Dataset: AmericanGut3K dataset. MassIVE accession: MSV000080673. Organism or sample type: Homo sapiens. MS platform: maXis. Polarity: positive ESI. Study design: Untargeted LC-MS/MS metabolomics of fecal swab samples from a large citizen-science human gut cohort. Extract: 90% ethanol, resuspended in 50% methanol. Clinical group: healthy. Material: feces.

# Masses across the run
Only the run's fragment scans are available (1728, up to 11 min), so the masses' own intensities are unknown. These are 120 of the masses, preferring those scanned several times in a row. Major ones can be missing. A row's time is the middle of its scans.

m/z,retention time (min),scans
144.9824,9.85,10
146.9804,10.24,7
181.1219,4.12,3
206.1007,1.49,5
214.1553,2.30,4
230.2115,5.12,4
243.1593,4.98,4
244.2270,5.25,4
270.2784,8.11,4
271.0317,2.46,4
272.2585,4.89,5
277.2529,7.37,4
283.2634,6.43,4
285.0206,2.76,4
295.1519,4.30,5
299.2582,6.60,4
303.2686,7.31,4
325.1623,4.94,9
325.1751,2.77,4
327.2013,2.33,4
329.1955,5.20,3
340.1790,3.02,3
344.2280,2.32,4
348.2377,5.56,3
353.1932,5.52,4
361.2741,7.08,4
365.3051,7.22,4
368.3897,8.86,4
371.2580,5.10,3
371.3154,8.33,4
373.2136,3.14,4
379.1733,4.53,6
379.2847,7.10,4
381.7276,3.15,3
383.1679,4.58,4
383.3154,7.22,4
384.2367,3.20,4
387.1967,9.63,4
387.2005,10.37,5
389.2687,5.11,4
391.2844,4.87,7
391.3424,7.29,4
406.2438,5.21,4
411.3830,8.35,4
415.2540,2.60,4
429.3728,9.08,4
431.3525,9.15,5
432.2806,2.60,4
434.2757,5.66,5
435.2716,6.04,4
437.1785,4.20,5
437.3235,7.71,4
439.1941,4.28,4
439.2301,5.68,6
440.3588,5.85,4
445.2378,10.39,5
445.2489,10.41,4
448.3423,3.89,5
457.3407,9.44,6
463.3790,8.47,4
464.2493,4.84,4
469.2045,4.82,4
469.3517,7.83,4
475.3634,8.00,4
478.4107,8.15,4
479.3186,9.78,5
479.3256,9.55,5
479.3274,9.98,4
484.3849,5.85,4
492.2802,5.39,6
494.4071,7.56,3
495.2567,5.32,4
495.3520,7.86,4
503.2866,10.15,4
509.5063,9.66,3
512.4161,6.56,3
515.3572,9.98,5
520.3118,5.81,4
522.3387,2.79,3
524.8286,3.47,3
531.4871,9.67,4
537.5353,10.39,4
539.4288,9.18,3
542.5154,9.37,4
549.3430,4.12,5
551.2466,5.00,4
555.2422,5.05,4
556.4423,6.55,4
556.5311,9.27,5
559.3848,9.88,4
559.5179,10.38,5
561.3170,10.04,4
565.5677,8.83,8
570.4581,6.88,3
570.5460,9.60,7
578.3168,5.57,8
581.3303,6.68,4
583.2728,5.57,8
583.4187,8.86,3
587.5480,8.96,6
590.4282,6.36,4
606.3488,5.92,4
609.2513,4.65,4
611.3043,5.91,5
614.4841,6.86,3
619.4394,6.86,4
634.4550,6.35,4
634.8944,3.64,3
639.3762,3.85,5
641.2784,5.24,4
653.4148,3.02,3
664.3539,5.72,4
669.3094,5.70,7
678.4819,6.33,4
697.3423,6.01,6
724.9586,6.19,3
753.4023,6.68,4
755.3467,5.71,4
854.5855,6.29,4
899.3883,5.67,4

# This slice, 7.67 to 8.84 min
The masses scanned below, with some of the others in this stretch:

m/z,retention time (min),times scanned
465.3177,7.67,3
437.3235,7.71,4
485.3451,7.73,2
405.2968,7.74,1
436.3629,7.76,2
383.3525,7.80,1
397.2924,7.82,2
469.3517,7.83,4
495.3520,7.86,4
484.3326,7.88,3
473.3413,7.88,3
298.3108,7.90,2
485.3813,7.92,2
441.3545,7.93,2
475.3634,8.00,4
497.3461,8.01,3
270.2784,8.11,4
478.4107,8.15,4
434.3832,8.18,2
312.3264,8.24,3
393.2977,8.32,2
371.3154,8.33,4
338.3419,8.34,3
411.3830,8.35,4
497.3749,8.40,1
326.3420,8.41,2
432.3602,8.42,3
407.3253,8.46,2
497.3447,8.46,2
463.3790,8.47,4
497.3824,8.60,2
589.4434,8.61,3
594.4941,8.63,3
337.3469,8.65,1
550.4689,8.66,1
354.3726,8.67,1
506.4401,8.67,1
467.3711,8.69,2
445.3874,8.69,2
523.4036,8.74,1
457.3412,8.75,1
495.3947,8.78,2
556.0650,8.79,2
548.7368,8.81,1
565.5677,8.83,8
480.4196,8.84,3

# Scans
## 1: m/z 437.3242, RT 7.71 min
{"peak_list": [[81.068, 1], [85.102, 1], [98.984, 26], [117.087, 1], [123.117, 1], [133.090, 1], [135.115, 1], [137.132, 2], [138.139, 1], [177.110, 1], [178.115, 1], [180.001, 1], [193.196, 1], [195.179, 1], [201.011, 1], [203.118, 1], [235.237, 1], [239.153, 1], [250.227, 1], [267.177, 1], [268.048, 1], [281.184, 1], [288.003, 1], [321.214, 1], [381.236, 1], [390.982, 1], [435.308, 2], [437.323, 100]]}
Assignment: Best ion formula, uncertain: C24H46NaO5+. This ion alone may not settle the call.
Assigned peaks: 137.132 C10H17+ | 437.323 precursor

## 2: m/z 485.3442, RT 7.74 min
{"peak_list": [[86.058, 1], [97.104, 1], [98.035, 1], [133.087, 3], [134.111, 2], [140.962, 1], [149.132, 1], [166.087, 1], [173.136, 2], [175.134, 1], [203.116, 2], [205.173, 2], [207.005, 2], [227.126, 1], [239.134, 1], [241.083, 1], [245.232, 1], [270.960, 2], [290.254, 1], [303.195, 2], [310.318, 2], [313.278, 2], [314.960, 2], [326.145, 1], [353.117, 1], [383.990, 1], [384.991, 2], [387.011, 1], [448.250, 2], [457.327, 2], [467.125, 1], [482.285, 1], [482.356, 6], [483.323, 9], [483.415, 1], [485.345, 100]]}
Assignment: Best ion formula, uncertain: C27H49O7+. A better scan would help confirm this.

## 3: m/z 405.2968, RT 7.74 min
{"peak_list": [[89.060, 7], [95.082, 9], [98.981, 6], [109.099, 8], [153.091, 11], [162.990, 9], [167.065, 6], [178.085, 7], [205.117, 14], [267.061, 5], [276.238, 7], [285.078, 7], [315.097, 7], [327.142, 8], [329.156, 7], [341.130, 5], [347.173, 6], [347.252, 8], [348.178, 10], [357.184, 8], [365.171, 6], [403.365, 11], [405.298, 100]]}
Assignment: Best ion formula, uncertain: C23H42NaO4+. This ion alone may not settle the call.

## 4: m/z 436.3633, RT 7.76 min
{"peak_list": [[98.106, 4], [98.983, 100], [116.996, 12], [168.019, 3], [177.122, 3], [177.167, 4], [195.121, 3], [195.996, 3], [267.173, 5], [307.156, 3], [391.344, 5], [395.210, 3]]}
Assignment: Ion C24H52O4P+, likely [M+H]+ of C24H51O4P; structure open. What was isolated is the M+1 isotope of that ion.

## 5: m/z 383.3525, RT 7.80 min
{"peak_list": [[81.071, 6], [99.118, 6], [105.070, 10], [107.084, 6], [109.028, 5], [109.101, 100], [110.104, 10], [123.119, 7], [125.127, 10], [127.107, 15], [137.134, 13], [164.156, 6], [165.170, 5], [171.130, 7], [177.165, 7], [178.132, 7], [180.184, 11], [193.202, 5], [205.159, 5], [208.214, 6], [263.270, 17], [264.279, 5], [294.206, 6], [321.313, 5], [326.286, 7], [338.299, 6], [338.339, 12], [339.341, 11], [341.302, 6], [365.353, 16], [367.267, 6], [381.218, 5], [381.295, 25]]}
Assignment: Best ion formula, uncertain: C24H47O3+.

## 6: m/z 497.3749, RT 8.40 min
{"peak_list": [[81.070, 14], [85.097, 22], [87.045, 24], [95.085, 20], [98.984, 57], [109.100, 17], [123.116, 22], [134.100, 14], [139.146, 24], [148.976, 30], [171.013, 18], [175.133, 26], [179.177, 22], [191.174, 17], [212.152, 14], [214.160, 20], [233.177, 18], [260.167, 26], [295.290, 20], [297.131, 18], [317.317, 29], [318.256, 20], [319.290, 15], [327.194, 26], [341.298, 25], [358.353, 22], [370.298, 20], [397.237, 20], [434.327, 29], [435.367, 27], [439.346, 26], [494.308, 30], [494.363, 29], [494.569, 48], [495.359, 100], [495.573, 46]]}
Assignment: Small ions: 95.085 C7H11+, 81.070 C6H9+.

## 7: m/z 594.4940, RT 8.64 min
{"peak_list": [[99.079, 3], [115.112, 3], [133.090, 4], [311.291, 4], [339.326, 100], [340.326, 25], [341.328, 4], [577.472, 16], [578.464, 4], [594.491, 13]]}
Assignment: Ion C32H68NO8+, likely [M+NH4]+ of C32H64O8; structure open. Some main peaks are unassigned, so the spectrum may be mixed.

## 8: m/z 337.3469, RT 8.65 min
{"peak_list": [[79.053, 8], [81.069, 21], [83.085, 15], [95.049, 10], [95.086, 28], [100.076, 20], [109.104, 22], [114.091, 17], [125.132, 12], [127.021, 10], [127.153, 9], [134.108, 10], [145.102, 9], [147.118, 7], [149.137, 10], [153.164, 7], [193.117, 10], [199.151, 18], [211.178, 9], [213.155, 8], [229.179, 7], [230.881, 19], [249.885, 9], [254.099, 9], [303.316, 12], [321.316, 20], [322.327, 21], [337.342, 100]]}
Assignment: Small ions: 153.164 C11H21+, 125.132 C9H17+, 100.076 C5H10NO+, 95.086 C7H11+, 83.085 C6H11+.

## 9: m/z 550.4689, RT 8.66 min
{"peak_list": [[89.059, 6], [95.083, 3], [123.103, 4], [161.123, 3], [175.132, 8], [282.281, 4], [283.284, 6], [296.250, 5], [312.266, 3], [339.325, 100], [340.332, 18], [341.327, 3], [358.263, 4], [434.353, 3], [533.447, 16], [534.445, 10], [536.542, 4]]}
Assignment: Ion C30H64NO7+, likely [M+NH4]+ of C30H60O7; structure open. Some main peaks are unassigned, so the spectrum may be mixed.

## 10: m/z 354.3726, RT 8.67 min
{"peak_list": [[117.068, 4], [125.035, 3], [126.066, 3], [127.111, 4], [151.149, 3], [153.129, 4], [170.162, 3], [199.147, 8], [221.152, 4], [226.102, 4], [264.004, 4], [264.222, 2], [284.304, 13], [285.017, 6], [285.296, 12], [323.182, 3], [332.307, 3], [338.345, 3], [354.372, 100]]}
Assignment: The ion is C23H48NO+. A better scan would help confirm this.

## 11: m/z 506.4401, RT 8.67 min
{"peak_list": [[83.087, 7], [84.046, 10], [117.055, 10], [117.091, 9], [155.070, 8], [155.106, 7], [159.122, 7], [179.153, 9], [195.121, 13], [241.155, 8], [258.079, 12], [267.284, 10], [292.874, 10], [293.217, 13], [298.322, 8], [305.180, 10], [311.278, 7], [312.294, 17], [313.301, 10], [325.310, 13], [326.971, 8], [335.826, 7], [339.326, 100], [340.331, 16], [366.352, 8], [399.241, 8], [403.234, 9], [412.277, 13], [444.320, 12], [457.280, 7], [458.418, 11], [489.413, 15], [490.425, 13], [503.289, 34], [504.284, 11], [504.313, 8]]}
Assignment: Best ion formula, uncertain: C28H60NO6+. A better scan would help confirm this. Some main peaks are unassigned, so the spectrum may be mixed.

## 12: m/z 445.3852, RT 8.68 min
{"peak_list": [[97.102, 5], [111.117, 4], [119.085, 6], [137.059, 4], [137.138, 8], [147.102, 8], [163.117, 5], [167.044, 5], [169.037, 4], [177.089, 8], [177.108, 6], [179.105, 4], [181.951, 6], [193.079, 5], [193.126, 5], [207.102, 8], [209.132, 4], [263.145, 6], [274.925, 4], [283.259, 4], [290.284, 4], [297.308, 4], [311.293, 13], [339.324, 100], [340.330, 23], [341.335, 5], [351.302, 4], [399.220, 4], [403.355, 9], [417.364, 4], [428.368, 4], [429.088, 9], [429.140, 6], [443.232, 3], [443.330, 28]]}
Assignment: Small ions: 147.102 C7H15O3+, 119.085 C9H11+.

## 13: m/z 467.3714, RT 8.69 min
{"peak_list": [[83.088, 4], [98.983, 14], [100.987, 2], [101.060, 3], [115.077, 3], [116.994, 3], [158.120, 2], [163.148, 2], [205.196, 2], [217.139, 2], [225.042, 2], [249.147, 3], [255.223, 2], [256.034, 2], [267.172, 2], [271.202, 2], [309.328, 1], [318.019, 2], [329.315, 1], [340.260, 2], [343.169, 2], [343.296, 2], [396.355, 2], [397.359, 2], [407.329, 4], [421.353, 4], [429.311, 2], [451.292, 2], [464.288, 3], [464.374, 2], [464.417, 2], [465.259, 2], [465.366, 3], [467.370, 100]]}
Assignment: Best ion formula, uncertain: C26H52NaO5+. This ion alone may not settle the call.

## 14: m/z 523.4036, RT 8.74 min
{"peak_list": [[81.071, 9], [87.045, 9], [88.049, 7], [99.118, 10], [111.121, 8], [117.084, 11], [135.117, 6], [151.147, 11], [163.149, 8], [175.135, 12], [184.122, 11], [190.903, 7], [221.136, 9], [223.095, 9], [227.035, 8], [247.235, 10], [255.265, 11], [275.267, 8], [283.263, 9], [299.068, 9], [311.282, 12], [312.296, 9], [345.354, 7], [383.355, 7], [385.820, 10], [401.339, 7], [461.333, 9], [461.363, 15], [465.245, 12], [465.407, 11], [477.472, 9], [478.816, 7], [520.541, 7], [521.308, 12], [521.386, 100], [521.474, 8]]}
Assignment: Small ions: 163.149 C12H19+, 151.147 C11H19+, 135.117 C10H15+, 87.045 C4H7O2+, 81.071 C6H9+.

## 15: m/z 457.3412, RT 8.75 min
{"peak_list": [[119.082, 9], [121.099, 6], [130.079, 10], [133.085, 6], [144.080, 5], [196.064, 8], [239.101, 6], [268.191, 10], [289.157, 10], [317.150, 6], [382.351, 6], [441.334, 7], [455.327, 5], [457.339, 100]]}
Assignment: Best ion formula, uncertain: C28H45N2O3+. A better scan would help confirm this.

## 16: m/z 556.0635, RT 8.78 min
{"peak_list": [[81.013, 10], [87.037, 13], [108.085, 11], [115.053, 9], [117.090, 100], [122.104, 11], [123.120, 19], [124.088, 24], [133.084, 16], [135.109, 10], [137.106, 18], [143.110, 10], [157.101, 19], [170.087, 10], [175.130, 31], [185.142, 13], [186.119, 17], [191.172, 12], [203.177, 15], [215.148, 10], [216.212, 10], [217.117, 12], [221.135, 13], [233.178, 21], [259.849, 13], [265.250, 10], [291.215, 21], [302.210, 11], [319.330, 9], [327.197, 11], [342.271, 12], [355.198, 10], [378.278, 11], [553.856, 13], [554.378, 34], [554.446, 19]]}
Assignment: Small ions: 157.101 C12H13+, 115.053 C9H7+.

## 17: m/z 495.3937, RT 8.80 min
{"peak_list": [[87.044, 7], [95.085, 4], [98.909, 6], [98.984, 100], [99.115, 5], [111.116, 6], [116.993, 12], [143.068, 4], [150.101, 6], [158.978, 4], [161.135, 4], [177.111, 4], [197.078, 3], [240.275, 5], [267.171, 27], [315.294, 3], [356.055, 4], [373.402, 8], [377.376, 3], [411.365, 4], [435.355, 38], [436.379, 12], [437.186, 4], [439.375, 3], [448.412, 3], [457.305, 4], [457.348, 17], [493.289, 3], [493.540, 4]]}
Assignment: Small ions: 111.116 C8H15+, 87.044 C4H7O2+.

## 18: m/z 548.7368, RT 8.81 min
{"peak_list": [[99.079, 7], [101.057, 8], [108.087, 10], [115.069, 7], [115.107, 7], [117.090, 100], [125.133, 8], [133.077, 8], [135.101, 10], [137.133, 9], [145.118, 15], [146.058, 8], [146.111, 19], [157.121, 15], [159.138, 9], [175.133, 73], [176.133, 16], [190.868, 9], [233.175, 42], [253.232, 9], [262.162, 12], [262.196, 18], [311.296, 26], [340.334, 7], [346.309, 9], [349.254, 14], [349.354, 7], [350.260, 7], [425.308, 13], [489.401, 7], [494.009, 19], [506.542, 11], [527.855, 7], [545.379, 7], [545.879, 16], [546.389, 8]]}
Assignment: Small ions: 137.133 C10H17+, 135.101 C6H15O3+, 125.133 C9H17+.

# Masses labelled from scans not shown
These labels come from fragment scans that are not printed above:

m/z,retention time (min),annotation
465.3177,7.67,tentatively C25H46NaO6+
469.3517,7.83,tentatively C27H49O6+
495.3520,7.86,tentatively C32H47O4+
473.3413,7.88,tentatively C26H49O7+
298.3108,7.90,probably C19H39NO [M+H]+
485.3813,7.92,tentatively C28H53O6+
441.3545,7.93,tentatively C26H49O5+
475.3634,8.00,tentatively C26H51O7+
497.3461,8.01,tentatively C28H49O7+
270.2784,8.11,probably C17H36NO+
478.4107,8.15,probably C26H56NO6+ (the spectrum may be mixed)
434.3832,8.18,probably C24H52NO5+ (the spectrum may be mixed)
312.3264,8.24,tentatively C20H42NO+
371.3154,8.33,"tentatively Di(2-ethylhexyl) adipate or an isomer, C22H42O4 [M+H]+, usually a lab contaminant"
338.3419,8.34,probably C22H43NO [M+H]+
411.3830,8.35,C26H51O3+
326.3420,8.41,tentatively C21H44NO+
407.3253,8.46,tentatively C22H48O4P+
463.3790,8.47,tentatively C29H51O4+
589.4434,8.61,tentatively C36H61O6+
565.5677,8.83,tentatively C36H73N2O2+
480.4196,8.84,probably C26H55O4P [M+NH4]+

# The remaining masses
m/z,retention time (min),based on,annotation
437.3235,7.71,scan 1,tentatively C24H46NaO5+
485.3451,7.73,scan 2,tentatively C27H49O7+
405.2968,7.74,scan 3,tentatively C23H42NaO4+
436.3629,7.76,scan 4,perhaps an isotope peak of C24H52O4P+
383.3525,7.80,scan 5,tentatively C24H47O3+
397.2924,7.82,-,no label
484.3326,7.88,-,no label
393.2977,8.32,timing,"probably [M+Na]+ of the molecule that gives 371.3154 (tentatively Di(2-ethylhexyl) adipate or an isomer), usually a lab contaminant"
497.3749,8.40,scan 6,no label
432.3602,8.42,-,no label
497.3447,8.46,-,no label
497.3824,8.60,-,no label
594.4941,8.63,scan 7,probably C32H64O8 [M+NH4]+ (the spectrum may be mixed)
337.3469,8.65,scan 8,no label
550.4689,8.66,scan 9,probably C30H60O7 [M+NH4]+ (the spectrum may be mixed)
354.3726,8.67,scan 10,probably C23H48NO+
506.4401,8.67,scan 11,tentatively C28H60NO6+ (the spectrum may be mixed)
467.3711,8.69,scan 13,tentatively C26H52NaO5+
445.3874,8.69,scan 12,no label
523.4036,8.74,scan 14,no label
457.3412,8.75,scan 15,tentatively C28H45N2O3+
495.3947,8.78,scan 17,no label
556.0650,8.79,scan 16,no label
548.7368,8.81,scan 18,no label

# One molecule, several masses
- At 8.33 min, 2 masses probably come from one molecule, tentatively Di(2-ethylhexyl) adipate or an isomer (C22H42O4), usually a lab contaminant: 371.3154 [M+H]+ and 393.2977 [M+Na]+.